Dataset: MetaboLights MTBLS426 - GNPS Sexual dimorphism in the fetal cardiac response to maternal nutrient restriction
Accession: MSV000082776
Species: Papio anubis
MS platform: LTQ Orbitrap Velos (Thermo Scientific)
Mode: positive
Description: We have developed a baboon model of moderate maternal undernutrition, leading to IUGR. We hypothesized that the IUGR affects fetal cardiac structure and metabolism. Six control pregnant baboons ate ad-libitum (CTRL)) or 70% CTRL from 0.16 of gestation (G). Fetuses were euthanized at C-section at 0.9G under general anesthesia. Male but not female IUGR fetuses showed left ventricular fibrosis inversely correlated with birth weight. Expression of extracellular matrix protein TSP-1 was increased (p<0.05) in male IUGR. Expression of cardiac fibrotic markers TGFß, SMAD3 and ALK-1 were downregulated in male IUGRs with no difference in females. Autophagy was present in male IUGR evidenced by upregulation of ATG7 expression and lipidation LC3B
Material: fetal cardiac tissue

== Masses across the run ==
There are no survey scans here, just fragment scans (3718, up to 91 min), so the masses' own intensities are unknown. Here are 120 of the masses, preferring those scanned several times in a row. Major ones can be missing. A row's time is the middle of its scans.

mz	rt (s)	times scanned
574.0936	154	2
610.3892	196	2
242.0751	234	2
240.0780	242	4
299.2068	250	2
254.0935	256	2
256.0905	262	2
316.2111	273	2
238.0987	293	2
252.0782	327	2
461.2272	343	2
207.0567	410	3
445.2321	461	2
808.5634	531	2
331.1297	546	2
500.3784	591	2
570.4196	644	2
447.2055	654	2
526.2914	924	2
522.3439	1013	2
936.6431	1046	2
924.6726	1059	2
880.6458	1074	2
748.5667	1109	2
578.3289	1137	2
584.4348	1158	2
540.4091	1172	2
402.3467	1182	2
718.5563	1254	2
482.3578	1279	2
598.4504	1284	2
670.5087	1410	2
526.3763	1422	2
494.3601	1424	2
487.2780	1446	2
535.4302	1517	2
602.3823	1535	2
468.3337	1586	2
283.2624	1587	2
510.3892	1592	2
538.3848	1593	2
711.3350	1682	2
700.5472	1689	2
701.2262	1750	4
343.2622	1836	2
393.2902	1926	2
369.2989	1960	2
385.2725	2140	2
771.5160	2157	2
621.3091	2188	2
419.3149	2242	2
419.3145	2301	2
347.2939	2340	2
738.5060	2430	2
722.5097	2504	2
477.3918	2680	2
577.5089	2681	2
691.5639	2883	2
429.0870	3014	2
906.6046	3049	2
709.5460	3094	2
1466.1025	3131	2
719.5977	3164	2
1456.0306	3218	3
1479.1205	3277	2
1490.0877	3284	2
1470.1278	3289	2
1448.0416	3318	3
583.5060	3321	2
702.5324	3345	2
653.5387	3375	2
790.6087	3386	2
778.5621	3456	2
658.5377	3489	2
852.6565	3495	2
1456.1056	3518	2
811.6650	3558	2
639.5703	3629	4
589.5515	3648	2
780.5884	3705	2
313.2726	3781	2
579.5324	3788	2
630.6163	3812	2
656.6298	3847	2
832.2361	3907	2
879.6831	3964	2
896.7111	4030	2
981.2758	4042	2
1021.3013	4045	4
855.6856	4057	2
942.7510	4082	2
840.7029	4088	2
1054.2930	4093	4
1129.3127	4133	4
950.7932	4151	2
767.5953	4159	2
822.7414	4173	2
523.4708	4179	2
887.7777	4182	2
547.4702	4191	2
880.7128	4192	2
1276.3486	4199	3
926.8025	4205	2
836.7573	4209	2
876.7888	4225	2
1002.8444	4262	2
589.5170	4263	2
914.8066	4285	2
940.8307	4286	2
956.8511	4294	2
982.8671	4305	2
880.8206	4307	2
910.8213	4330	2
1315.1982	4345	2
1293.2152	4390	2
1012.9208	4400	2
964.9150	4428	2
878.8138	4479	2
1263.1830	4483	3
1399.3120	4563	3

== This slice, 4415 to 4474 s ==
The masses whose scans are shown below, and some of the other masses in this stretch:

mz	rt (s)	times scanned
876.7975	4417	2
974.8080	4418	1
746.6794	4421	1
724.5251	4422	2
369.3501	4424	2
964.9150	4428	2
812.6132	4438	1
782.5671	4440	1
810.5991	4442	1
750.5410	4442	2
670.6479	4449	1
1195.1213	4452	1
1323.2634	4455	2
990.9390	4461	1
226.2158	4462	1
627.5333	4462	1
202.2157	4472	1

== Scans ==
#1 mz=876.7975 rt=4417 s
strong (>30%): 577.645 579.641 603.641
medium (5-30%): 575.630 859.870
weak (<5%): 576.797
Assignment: Ion formula probably C55H106NO6+.

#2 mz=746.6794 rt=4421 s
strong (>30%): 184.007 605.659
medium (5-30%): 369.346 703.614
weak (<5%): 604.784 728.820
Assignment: Ion formula probably C51H88NO2+.

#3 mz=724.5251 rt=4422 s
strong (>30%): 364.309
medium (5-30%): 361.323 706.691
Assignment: Likely the lipid PE 36:3 (C41H76NO8P, [M+H-H2O]+). Estimated probability 0.81.

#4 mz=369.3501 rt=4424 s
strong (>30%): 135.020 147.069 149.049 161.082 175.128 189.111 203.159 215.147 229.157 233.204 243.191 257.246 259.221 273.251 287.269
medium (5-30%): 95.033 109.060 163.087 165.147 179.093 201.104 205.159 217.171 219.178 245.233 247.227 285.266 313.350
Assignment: Ion formula C27H45+; adduct and structure open. This scan alone may not settle the call. Much of the strong signal is not assigned to this ion.

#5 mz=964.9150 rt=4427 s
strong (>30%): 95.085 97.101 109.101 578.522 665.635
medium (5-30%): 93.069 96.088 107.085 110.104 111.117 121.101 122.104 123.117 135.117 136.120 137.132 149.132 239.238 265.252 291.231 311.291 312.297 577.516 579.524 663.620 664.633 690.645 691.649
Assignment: Ion formula probably C61H120NO6+. The selected precursor is its M+2 isotope peak. Estimated probability 0.79.

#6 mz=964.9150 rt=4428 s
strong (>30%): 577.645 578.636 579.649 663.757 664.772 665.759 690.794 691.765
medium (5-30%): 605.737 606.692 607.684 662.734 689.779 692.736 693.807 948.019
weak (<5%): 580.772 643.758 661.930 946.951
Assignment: Ion formula probably C61H120NO6+. The selected precursor is its M+2 isotope peak.

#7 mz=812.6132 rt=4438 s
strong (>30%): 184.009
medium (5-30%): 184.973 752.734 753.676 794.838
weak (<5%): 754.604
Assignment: Ion formula probably C46H87NO8P+.

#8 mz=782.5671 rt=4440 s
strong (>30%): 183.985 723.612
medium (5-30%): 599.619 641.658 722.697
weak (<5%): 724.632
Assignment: Ion formula probably C44H81NO8P+. This scan alone may not settle the call. Much of the strong signal is not assigned to this ion.

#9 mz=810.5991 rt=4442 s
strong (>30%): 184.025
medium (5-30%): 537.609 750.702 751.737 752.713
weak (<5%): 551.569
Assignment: Ion formula probably C46H85NO8P+.

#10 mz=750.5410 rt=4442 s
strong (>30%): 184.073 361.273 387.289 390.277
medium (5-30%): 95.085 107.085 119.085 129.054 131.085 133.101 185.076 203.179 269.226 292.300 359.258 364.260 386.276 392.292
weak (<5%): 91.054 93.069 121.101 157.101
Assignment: Ion formula C43H77NO7P+; adduct and structure open. Estimated probability 1.00. Class: Glycerophospholipids.
Peak formulas, by exact mass: 392.292: C20H43NO4P+; 387.289: C25H39O3+; 364.260: C18H39NO4P+; 361.273: C23H37O3+; 359.258: C23H35O3+; 292.300: C20H38N+; 269.226: C20H29+; 203.179: C15H23+; 184.073: C5H15NO4P+; 157.101: C12H13+; 133.101: C10H13+; 131.085: C10H11+; 129.054: C6H9O3+; 121.101: C9H13+; 119.085: C9H11+; 107.085: C8H11+; 95.085: C7H11+; 93.069: C7H9+; 91.054: C7H7+

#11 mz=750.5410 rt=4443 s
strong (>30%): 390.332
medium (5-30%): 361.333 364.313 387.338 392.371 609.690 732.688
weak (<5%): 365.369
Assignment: Ion formula C43H77NO7P+; adduct and structure open. This scan alone may not settle the call.

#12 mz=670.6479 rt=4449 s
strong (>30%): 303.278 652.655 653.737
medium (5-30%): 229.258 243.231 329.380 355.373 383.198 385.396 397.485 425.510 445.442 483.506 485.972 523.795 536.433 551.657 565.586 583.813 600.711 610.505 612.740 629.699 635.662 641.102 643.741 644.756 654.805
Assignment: Ion formula probably C45H84NO2+. This scan alone may not settle the call. Much of the strong signal is not assigned to this ion.

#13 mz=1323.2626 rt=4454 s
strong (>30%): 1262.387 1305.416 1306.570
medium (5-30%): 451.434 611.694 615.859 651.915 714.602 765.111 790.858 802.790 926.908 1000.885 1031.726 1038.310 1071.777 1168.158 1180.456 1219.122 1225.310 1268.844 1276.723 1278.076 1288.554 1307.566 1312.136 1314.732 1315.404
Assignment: Ion formula probably C90H164NO4+. This ion alone may not settle the call. Much of the strong signal is not assigned to this ion.

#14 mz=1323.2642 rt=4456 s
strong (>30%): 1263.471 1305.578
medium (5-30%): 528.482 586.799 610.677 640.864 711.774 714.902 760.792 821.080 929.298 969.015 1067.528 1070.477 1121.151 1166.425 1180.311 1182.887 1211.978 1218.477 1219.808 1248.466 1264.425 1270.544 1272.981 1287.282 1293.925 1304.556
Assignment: Ion formula probably C90H164NO4+. This ion alone may not settle the call.

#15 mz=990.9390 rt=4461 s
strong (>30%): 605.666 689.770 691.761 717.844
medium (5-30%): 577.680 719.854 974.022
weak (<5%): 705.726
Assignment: Ion formula probably C63H124NO6+.

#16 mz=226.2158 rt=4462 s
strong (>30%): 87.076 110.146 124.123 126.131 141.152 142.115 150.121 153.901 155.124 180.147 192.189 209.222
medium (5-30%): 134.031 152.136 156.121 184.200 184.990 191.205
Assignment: Ion formula probably C14H28NO+. This ion alone may not settle the call. Much of the strong signal is not assigned to this ion.

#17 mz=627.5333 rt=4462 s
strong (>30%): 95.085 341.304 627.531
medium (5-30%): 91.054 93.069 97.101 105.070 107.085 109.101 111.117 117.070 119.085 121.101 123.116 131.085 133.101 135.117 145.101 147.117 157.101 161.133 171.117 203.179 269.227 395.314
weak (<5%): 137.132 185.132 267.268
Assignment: Ion C41H71O4+, likely [M+H-H2O]+ of C41H72O5; structure open. Estimated probability 0.95. Class: Glycerolipids.
Peak formulas, by exact mass: 627.531: C41H71O4+ (precursor); 395.314: C24H43O4+; 341.304: C21H41O3+; 269.227: C20H29+; 267.268: C18H35O+; 203.179: C15H23+; 185.132: C14H17+; 171.117: C13H15+; 161.133: C12H17+; 157.101: C12H13+; 147.117: C11H15+; 145.101: C11H13+; 137.132: C10H17+; 135.117: C10H15+; 133.101: C10H13+; 131.085: C10H11+; 123.116: C9H15+; 121.101: C9H13+; 119.085: C9H11+; 117.070: C9H9+; 111.117: C8H15+; 109.101: C8H13+; 107.085: C8H11+; 105.070: C8H9+; 97.101: C7H13+; 95.085: C7H11+; 93.069: C7H9+; 91.054: C7H7+

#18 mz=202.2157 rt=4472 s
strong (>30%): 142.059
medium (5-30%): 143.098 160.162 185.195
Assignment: Ion formula probably C12H28NO+. Much of the strong signal is not assigned to this ion.

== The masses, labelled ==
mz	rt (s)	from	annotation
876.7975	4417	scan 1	tentatively C55H106NO6+
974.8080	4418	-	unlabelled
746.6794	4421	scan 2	tentatively C51H88NO2+
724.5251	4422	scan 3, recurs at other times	likely PE 36:3, C41H76NO8P [M+H-H2O]+ (perhaps background, or a peak's tail)
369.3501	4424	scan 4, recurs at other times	probably C27H45+ (the spectrum may be mixed) (perhaps background, or a peak's tail)
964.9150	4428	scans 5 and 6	perhaps an isotope peak of C61H120NO6+
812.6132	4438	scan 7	tentatively C46H87NO8P+
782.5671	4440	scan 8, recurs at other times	tentatively C44H81NO8P+ (the spectrum may be mixed) (perhaps background, or a peak's tail)
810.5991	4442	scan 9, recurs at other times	tentatively C46H85NO8P+ (perhaps background, or a peak's tail)
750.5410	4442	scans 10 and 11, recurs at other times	C43H77NO7P+ (perhaps background, or a peak's tail)
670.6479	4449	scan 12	tentatively C45H84NO2+ (the spectrum may be mixed)
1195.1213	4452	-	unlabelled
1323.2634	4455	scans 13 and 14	tentatively C90H164NO4+ (the spectrum may be mixed)
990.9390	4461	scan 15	tentatively C63H124NO6+
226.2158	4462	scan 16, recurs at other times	tentatively C14H28NO+ (the spectrum may be mixed) (perhaps background, or a peak's tail)
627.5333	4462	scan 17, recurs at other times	probably C41H72O5 [M+H-H2O]+ (perhaps background, or a peak's tail)
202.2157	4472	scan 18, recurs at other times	tentatively C12H28NO+ (the spectrum may be mixed) (perhaps background, or a peak's tail)